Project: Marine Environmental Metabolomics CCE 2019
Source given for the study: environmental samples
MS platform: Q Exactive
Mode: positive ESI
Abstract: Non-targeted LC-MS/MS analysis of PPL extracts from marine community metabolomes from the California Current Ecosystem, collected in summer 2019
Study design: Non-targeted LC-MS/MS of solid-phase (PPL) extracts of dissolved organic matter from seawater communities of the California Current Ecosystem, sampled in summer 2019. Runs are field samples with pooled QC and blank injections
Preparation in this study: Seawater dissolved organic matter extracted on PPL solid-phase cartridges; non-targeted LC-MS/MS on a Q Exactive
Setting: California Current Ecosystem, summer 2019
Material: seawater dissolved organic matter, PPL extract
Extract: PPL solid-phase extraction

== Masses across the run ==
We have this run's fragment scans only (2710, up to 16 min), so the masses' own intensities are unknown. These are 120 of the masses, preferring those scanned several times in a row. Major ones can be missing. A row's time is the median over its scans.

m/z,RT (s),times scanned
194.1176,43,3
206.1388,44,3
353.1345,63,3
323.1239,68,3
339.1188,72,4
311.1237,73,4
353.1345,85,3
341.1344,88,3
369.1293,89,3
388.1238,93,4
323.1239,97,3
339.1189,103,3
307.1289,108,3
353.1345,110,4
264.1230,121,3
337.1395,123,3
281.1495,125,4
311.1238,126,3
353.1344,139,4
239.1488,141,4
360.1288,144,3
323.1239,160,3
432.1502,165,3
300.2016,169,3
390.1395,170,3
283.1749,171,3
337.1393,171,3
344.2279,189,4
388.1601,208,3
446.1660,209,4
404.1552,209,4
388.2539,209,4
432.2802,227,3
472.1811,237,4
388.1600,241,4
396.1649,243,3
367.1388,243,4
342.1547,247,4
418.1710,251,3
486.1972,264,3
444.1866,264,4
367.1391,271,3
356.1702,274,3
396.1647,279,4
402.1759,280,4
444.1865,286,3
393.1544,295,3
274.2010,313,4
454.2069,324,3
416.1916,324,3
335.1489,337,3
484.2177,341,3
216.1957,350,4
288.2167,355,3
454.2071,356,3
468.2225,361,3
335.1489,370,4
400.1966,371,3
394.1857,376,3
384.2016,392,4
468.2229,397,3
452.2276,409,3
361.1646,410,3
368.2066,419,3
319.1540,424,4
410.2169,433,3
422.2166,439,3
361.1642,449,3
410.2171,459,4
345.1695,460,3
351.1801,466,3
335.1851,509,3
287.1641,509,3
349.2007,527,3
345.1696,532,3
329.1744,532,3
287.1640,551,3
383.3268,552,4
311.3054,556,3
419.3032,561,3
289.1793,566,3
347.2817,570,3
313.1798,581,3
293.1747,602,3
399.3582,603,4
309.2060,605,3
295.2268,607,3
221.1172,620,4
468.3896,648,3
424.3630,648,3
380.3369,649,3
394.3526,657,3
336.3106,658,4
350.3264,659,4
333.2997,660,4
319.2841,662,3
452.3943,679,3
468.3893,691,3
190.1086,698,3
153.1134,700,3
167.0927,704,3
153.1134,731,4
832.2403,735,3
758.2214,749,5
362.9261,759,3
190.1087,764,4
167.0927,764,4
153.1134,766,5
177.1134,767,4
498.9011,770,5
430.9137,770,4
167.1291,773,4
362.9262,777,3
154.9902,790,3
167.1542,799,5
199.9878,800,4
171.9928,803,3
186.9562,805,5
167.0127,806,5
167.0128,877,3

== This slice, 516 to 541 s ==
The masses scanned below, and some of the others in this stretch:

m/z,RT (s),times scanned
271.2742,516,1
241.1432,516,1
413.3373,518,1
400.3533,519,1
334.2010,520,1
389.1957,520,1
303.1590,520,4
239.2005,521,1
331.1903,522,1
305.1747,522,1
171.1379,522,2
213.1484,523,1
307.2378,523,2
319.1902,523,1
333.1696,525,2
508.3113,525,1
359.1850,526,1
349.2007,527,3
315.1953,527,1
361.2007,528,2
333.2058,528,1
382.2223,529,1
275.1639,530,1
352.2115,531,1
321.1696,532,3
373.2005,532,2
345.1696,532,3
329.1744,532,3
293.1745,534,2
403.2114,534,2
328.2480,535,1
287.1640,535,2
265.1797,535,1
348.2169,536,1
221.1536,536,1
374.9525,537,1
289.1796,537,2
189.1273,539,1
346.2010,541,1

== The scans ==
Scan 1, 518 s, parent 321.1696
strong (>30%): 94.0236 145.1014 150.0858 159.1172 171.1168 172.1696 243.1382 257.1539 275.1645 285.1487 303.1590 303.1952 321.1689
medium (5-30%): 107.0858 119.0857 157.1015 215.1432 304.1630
Composition C18H25O5+; not identified further.
Assigned peaks:
- 321.1689 precursor
- 285.1487 C18H21O3+ loss of 2 H2O
- 275.1645 C17H23O3+ loss of CH2O2
- 257.1539 C17H21O2+ loss of CH2O2 + H2O
- 243.1382 C16H19O2+ loss of C2H6O3
- 215.1432 C15H19O+
- 171.1168 C13H15+
- 159.1172 C12H15+
- 157.1015 C12H13+
- 145.1014 C11H13+
- 119.0857 C9H11+
- 107.0858 C8H11+

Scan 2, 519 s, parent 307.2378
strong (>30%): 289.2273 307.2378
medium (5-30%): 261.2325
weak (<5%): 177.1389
Likely formula C18H30N2O2 ([M+H]+, ion C18H31N2O2+).

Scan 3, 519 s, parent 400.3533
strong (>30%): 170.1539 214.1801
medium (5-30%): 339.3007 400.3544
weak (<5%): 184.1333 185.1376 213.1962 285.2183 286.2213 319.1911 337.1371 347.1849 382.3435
Likely formula C22H45N3O3 ([M+H]+, ion C22H46N3O3+). Likely class: Fatty Acyls.
Chance of each structure for C22H45N3O3 [M+H]+:
- CCCCCCCC(=O)NCCN(CCO)CCNC(=O)CCCCCCC: 0.21
- CCCCCCCC(=O)NCCNCCN(CCO)C(=O)CCCCCCC (in silico): 0.03
- other: 0.76
Assigned peaks:
- 400.3544 precursor
- 339.3007 C20H39N2O2+ loss of C2H7NO
- 214.1801 C12H24NO2+
- 170.1539 C10H20NO+

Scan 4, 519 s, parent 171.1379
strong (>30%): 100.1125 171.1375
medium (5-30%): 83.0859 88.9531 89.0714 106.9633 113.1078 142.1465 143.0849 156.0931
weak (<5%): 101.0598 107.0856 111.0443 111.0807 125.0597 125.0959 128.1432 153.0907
Likely formula C10H18O2 ([M+H]+, ion C10H19O2+). Much of the strong signal is not assigned to this ion.

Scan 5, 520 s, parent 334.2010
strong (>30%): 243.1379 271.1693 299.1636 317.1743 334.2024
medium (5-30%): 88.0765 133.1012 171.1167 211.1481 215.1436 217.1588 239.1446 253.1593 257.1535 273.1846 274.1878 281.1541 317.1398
Likely formula C19H24O4 ([M+NH4]+, ion C19H28NO4+).
Assigned peaks:
- 334.2024 precursor
- 281.1541 C19H21O2+ loss of 2 H2O + NH3
- 271.1693 C18H23O2+ loss of CH5NO2
- 257.1535 C17H21O2+ loss of C2H7NO2
- 253.1593 C18H21O+
- 243.1379 C16H19O2+ loss of C3H9NO2
- 239.1446 C17H19O+
- 217.1588 C15H21O+
- 215.1436 C15H19O+
- 211.1481 C16H19+
- 171.1167 C13H15+
- 133.1012 C10H13+

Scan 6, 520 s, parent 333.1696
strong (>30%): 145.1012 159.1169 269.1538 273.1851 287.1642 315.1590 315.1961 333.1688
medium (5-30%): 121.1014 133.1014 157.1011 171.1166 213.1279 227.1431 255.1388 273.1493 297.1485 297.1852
Composition C19H25O5+; not identified further. A better scan would help confirm this.
Assigned peaks:
- 333.1688 precursor
- 297.1485 C19H21O3+ loss of 2 H2O
- 287.1642 C18H23O3+ loss of CH2O2
- 273.1493 C17H21O3+ loss of C2H4O2
- 269.1538 C18H21O2+ loss of CH2O2 + H2O
- 255.1388 C17H19O2+ loss of C2H6O3
- 227.1431 C16H19O+
- 213.1279 C15H17O+
- 171.1166 C13H15+
- 159.1169 C12H15+
- 157.1011 C12H13+
- 145.1012 C11H13+
- 133.1014 C10H13+
- 121.1014 C9H13+

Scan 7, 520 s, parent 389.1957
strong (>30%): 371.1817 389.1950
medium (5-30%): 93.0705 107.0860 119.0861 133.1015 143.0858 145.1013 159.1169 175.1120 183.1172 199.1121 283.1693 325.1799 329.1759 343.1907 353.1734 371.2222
Composition C22H29O6+; not identified further.
Chance of each structure for C22H28O6 [M+H]+:
- Quassin, COC1=CC(C)C2CC3OC(=O)CC4C(C)=C(OC)C(=O)C(C2(C)C1=O)C34C: 0.14
- other: 0.86
Assigned peaks:
- 389.1950 precursor
- 343.1907 C21H27O4+ loss of CH2O2
- 329.1759 C20H25O4+ loss of C2H4O2
- 325.1799 C21H25O3+ loss of CH2O2 + H2O
- 283.1693 C19H23O2+
- 199.1121 C14H15O+
- 183.1172 C14H15+
- 175.1120 C12H15O+
- 159.1169 C12H15+
- 145.1013 C11H13+
- 143.0858 C11H11+
- 133.1015 C10H13+
- 119.0861 C9H11+
- 107.0860 C8H11+
- 93.0705 C7H9+

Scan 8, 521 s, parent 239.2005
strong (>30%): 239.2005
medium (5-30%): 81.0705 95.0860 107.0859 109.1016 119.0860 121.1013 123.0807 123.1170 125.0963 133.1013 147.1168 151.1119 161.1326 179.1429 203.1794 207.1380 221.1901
Likely formula C15H26O2 ([M+H]+, ion C15H27O2+).
Assigned peaks:
- 239.2005 precursor
- 221.1901 C15H25O+ loss of H2O
- 203.1794 C15H23+ loss of 2 H2O
- 179.1429 C12H19O+ loss of C3H8O
- 161.1326 C12H17+
- 151.1119 C10H15O+ loss of C5H12O
- 125.0963 C8H13O+
- 123.1170 C9H15+
- 123.0807 C8H11O+
- 121.1013 C9H13+
- 119.0860 C9H11+
- 109.1016 C8H13+
- 107.0859 C8H11+
- 95.0860 C7H11+
- 81.0705 C6H9+

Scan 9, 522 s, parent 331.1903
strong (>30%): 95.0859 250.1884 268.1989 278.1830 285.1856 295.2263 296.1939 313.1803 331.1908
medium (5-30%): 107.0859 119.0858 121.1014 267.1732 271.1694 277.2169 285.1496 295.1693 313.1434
Likely formula C20H26O4 ([M+H]+, ion C20H27O4+).
Assigned peaks:
- 331.1908 precursor
- 313.1803 C20H25O3+ loss of H2O
- 295.1693 C20H23O2+ loss of 2 H2O
- 285.1856 C19H25O2+ loss of CH2O2
- 285.1496 C18H21O3+ loss of C2H6O
- 271.1694 C18H23O2+ loss of C2H4O2
- 121.1014 C9H13+
- 119.0858 C9H11+
- 107.0859 C8H11+
- 95.0859 C7H11+

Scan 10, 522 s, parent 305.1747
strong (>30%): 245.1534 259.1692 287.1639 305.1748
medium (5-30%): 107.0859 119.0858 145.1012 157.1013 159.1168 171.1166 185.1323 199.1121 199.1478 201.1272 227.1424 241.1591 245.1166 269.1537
Composition C18H25O4+; not identified further.
Assigned peaks:
- 305.1748 precursor
- 269.1537 C18H21O2+ loss of 2 H2O
- 259.1692 C17H23O2+ loss of CH2O2
- 241.1591 C17H21O+ loss of CH2O2 + H2O
- 201.1272 C14H17O+
- 199.1478 C15H19+
- 199.1121 C14H15O+
- 185.1323 C14H17+
- 171.1166 C13H15+
- 159.1168 C12H15+
- 157.1013 C12H13+
- 145.1012 C11H13+
- 119.0858 C9H11+
- 107.0859 C8H11+

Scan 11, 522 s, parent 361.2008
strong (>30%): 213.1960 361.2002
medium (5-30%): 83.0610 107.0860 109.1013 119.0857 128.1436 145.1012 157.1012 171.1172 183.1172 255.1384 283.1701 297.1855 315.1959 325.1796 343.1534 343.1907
Composition C21H29O5+; not identified further.

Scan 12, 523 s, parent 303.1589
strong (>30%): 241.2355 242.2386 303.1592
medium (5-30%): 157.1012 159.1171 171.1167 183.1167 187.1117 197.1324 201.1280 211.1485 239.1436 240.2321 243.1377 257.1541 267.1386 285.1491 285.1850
Composition C18H23O4+; not identified further. Much of the strong signal is not assigned to this ion.

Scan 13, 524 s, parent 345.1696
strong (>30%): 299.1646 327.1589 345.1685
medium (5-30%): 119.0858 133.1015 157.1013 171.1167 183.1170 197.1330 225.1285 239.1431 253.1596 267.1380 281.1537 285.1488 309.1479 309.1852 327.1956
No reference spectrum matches. No confident formula. Losses from the precursor: CH2O2 to 299.1646, C2H4O2 to 285.1488, CH2O2 + H2O to 281.1537, C6H10O5 to 183.1170. By mass alone: 157.1013 C12H13+, 133.1015 C10H13+, 119.0858 C9H11+.

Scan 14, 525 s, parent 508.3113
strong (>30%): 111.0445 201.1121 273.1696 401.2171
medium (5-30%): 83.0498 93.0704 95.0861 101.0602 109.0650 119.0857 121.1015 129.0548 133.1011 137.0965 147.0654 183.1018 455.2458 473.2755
Likely formula C24H42O10 ([M+NH4]+, ion C24H46NO10+).
Chance of each structure for C24H42O10 [M+NH4]+:
- O=C(CCCCC(=O)OCCCCOC(=O)CCCCC(=O)OCCCCO)OCCCCO: 0.40
- other: 0.60
Assigned peaks:
- 473.2755 C24H41O9+ loss of H2O + NH3
- 273.1696 C14H25O5+
- 201.1121 C10H17O4+
- 183.1018 C10H15O3+
- 147.0654 C6H11O4+
- 137.0965 C9H13O+
- 133.1011 C10H13+
- 129.0548 C6H9O3+
- 121.1015 C9H13+
- 119.0857 C9H11+
- 111.0445 C6H7O2+
- 109.0650 C7H9O+
- 101.0602 C5H9O2+
- 95.0861 C7H11+
- 93.0704 C7H9+
- 83.0498 C5H7O+

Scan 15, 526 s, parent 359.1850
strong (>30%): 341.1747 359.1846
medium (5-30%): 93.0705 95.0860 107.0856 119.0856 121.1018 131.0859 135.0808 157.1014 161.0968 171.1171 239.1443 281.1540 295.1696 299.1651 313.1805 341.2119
Composition C21H27O5+; not identified further.
Assigned peaks:
- 359.1846 precursor
- 313.1805 C20H25O3+ loss of CH2O2
- 299.1651 C19H23O3+ loss of C2H4O2
- 295.1696 C20H23O2+ loss of CH2O2 + H2O
- 281.1540 C19H21O2+ loss of C2H6O3
- 239.1443 C17H19O+
- 171.1171 C13H15+
- 161.0968 C11H13O+
- 157.1014 C12H13+
- 135.0808 C9H11O+
- 131.0859 C10H11+
- 121.1018 C9H13+
- 119.0856 C9H11+
- 107.0856 C8H11+
- 95.0860 C7H11+
- 93.0705 C7H9+

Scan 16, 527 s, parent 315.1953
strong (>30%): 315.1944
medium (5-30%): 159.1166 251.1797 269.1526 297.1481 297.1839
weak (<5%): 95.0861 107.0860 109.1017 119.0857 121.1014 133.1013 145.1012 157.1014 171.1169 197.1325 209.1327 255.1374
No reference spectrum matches. No confident formula. Losses from the precursor: CH2O2 + H2O to 251.1797. By mass alone: 171.1169 C13H15+, 157.1014 C12H13+, 145.1012 C11H13+, 133.1013 C10H13+, 121.1014 C9H13+, 119.0857 C9H11+, 109.1017 C8H13+, 107.0860 C8H11+, 95.0861 C7H11+.

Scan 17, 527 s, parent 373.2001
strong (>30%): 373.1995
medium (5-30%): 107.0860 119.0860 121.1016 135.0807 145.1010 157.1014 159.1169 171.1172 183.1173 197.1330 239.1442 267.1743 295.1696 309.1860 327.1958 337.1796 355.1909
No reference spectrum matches. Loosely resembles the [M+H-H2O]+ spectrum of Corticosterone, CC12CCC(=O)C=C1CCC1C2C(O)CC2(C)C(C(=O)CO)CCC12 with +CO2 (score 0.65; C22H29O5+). Ranked ion formulas (unconfirmed): C22H29O5+, score 0.86. Under C22H29O5+: fragments: 355.1909 C22H27O4+, 327.1958 C21H27O3+, 309.1860 C21H25O2+, 295.1696 C20H23O2+, 267.1743 C19H23O+, 239.1442 C17H19O+, 197.1330 C15H17+, 183.1173 C14H15+, 171.1172 C13H15+, 159.1169 C12H15+, 157.1014 C12H13+, 145.1010 C11H13+, 135.0807 C9H11O+, 121.1016 C9H13+, 119.0860 C9H11+, 107.0860 C8H11+. Losses from the precursor: H2O to 355.1909, 2 H2O to 337.1796, CH2O2 to 327.1958, CH2O2 + H2O to 309.1860.

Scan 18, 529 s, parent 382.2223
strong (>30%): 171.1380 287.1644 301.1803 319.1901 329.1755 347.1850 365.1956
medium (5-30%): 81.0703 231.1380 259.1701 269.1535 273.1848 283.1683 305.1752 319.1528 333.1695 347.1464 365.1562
Likely formula C20H28O6 ([M+NH4]+, ion C20H32NO6+).
Assigned peaks:
- 329.1755 C20H25O4+ loss of 2 H2O + NH3
- 305.1752 C18H25O4+ loss of C2H7NO2
- 301.1803 C19H25O3+
- 287.1644 C18H23O3+
- 273.1848 C18H25O2+
- 269.1535 C18H21O2+
- 259.1701 C17H23O2+
- 231.1380 C15H19O2+
- 171.1380 C10H19O2+
- 81.0703 C6H9+

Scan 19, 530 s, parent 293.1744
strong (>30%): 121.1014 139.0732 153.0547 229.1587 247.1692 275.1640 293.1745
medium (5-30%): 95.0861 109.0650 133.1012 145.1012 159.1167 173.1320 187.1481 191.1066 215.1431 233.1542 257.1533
Composition C17H25O4+; not identified further.
Assigned peaks:
- 293.1745 precursor
- 247.1692 C16H23O2+ loss of CH2O2
- 233.1542 C15H21O2+ loss of C2H4O2
- 229.1587 C16H21O+ loss of CH2O2 + H2O
- 215.1431 C15H19O+ loss of C2H6O3
- 191.1066 C12H15O2+
- 187.1481 C14H19+
- 159.1167 C12H15+
- 153.0547 C8H9O3+
- 145.1012 C11H13+
- 133.1012 C10H13+
- 121.1014 C9H13+
- 109.0650 C7H9O+
- 95.0861 C7H11+

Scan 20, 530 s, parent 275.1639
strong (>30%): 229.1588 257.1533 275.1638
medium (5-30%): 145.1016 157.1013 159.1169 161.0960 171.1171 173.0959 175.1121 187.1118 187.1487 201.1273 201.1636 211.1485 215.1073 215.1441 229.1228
Composition C17H23O3+; not identified further.
Assigned peaks:
- 275.1638 precursor
- 229.1588 C16H21O+ loss of CH2O2
- 229.1228 C15H17O2+ loss of C2H6O
- 215.1441 C15H19O+ loss of C2H4O2
- 215.1073 C14H15O2+ loss of C3H8O
- 211.1485 C16H19+ loss of CH2O2 + H2O
- 201.1636 C15H21+ loss of C2H2O3
- 201.1273 C14H17O+ loss of C3H6O2
- 187.1487 C14H19+ loss of C3H4O3
- 187.1118 C13H15O+ loss of C4H8O2
- 175.1121 C12H15O+
- 173.0959 C12H13O+
- 171.1171 C13H15+
- 161.0960 C11H13O+
- 159.1169 C12H15+
- 157.1013 C12H13+
- 145.1016 C11H13+

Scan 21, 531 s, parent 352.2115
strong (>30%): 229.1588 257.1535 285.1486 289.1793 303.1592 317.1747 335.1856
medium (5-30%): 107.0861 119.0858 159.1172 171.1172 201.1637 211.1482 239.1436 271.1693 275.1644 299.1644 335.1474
Likely formula C19H26O5 ([M+NH4]+, ion C19H30NO5+).
Assigned peaks:
- 335.1856 C19H27O5+ loss of NH3
- 303.1592 C18H23O4+
- 299.1644 C19H23O3+ loss of 2 H2O + NH3
- 285.1486 C18H21O3+
- 275.1644 C17H23O3+ loss of C2H7NO2
- 271.1693 C18H23O2+
- 257.1535 C17H21O2+
- 239.1436 C17H19O+
- 229.1588 C16H21O+
- 211.1482 C16H19+
- 201.1637 C15H21+
- 171.1172 C13H15+
- 159.1172 C12H15+
- 119.0858 C9H11+
- 107.0861 C8H11+

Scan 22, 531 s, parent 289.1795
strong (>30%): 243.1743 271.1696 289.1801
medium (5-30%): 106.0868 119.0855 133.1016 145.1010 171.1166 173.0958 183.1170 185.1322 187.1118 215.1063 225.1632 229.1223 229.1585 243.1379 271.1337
Composition C18H25O3+; not identified further.
Assigned peaks:
- 289.1801 precursor
- 271.1696 C18H23O2+ loss of H2O
- 243.1743 C17H23O+ loss of CH2O2
- 243.1379 C16H19O2+ loss of C2H6O
- 229.1585 C16H21O+ loss of C2H4O2
- 229.1223 C15H17O2+ loss of C3H8O
- 187.1118 C13H15O+
- 185.1322 C14H17+
- 183.1170 C14H15+
- 173.0958 C12H13O+
- 171.1166 C13H15+
- 145.1010 C11H13+
- 133.1016 C10H13+
- 119.0855 C9H11+

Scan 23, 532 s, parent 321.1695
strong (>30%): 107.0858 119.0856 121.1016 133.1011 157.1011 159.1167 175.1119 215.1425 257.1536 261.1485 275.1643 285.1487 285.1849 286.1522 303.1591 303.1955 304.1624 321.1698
Likely formula C18H24O5 ([M+H]+, ion C18H25O5+).
Assigned peaks:
- 321.1698 precursor
- 303.1591 C18H23O4+ loss of H2O
- 285.1487 C18H21O3+ loss of 2 H2O
- 275.1643 C17H23O3+ loss of CH2O2
- 261.1485 C16H21O3+ loss of C2H4O2
- 257.1536 C17H21O2+ loss of CH2O2 + H2O
- 175.1119 C12H15O+
- 159.1167 C12H15+
- 157.1011 C12H13+
- 133.1011 C10H13+
- 121.1016 C9H13+
- 119.0856 C9H11+
- 107.0858 C8H11+

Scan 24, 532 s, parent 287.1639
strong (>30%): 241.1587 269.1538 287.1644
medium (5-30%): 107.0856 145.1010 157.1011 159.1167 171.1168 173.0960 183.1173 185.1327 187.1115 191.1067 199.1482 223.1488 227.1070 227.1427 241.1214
Composition C18H23O3+; not identified further.
Assigned peaks:
- 287.1644 precursor
- 269.1538 C18H21O2+ loss of H2O
- 241.1587 C17H21O+ loss of CH2O2
- 227.1070 C15H15O2+ loss of C3H8O
- 223.1488 C17H19+ loss of CH2O2 + H2O
- 199.1482 C15H19+ loss of C3H4O3
- 191.1067 C12H15O2+ loss of C6H8O
- 187.1115 C13H15O+
- 185.1327 C14H17+
- 183.1173 C14H15+
- 173.0960 C12H13O+
- 171.1168 C13H15+
- 159.1167 C12H15+
- 157.1011 C12H13+
- 145.1010 C11H13+
- 107.0856 C8H11+

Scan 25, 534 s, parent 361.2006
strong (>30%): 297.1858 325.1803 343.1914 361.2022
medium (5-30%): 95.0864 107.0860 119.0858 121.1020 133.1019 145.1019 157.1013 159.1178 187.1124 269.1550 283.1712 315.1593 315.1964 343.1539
Composition C21H29O5+; not identified further.
Assigned peaks:
- 361.2022 precursor
- 343.1914 C21H27O4+ loss of H2O
- 325.1803 C21H25O3+ loss of 2 H2O
- 315.1964 C20H27O3+ loss of CH2O2
- 315.1593 C19H23O4+ loss of C2H6O
- 297.1858 C20H25O2+ loss of CH2O2 + H2O
- 269.1550 C18H21O2+ loss of C3H8O3
- 187.1124 C13H15O+
- 159.1178 C12H15+
- 157.1013 C12H13+
- 145.1019 C11H13+
- 133.1019 C10H13+
- 121.1020 C9H13+
- 119.0858 C9H11+
- 107.0860 C8H11+
- 95.0864 C7H11+

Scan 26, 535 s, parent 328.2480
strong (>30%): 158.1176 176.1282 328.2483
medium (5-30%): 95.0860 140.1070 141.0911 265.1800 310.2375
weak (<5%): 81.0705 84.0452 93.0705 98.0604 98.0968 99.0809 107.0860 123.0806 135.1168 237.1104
C18H33NO4, [M+H]+: CC(C)CC1NC(=O)CCCCCCCC(C)OC(=O)CC1O or an isomer (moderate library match).
Assigned peaks:
- 328.2483 precursor
- 176.1282 C8H18NO3+
- 158.1176 C8H16NO2+
- 140.1070 C8H14NO+
- 135.1168 C10H15+
- 123.0806 C8H11O+
- 107.0860 C8H11+

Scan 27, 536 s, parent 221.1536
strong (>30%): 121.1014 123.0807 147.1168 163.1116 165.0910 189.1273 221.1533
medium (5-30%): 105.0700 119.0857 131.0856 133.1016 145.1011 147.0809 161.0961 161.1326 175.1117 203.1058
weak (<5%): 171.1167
Composition C14H21O2+; not identified further.
Assigned peaks:
- 221.1533 precursor
- 189.1273 C13H17O+ loss of CH4O
- 175.1117 C12H15O+ loss of C2H6O
- 171.1167 C13H15+
- 165.0910 C10H13O2+ loss of C4H8
- 163.1116 C11H15O+ loss of C3H6O
- 161.1326 C12H17+ loss of C2H4O2
- 161.0961 C11H13O+ loss of C3H8O
- 147.1168 C11H15+ loss of C3H6O2
- 147.0809 C10H11O+ loss of C4H10O
- 145.1011 C11H13+ loss of C3H8O2
- 133.1016 C10H13+ loss of C4H8O2
- 131.0856 C10H11+ loss of C4H10O2
- 123.0807 C8H11O+ loss of C6H10O
- 121.1014 C9H13+
- 119.0857 C9H11+
- 105.0700 C8H9+

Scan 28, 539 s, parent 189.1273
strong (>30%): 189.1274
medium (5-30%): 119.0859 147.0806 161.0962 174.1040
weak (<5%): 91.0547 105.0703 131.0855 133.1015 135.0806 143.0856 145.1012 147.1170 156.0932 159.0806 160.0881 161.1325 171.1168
Composition C13H17O+; not identified further.
Assigned peaks:
- 189.1274 precursor
- 174.1040 C12H14O+•
- 171.1168 C13H15+ loss of H2O
- 161.1325 C12H17+ loss of CO
- 161.0962 C11H13O+ loss of C2H4
- 160.0881 C11H12O+•
- 159.0806 C11H11O+ loss of C2H6
- 156.0932 C12H12+•
- 147.1170 C11H15+ loss of C2H2O
- 147.0806 C10H11O+ loss of C3H6
- 145.1012 C11H13+ loss of C2H4O
- 143.0856 C11H11+ loss of C2H6O
- 135.0806 C9H11O+ loss of C4H6
- 133.1015 C10H13+ loss of C3H4O
- 131.0855 C10H11+ loss of C3H6O
- 119.0859 C9H11+ loss of C4H6O
- 105.0703 C8H9+ loss of C5H8O
- 91.0547 C7H7+ loss of C6H10O

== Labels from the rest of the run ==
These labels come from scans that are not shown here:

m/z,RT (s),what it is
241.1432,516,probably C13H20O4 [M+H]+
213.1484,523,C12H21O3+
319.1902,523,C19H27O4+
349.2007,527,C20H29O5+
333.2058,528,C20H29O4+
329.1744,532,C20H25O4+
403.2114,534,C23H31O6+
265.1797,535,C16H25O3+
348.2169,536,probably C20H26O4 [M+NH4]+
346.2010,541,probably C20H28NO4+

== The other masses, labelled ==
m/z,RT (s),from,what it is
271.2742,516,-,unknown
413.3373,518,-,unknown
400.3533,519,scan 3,probably C22H45N3O3 [M+H]+
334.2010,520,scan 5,probably C19H24O4 [M+NH4]+
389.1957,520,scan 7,C22H29O6+
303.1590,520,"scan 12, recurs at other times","probably C18H23O4+ (the spectrum may be mixed) (perhaps background, or a peak's tail)"
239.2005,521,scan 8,probably C15H26O2 [M+H]+
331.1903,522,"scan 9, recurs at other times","probably C20H26O4 [M+H]+ (perhaps background, or a peak's tail)"
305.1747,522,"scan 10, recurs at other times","C18H25O4+ (perhaps background, or a peak's tail)"
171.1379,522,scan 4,probably C10H18O2 [M+H]+ (the spectrum may be mixed)
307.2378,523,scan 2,probably C18H30N2O2 [M+H]+
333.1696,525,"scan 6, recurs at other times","probably C19H25O5+ (perhaps background, or a peak's tail)"
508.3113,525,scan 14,probably C24H42O10 [M+NH4]+
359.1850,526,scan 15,C21H27O5+
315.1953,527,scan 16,unknown
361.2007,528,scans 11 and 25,probably C21H29O5+
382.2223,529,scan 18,probably C20H28O6 [M+NH4]+
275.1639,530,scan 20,C17H23O3+
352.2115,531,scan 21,probably C19H26O5 [M+NH4]+
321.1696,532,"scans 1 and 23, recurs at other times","probably C18H24O5 [M+H]+ (perhaps background, or a peak's tail)"
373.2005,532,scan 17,unknown
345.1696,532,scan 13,unknown
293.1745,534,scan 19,C17H25O4+
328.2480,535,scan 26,"tentatively CC(C)CC1NC(=O)CCCCCCCC(C)OC(=O)CC1O or an isomer, C18H33NO4 [M+H]+"
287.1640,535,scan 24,C18H23O3+
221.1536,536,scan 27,C14H21O2+
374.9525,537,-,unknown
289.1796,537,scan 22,C18H25O3+
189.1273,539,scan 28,C13H17O+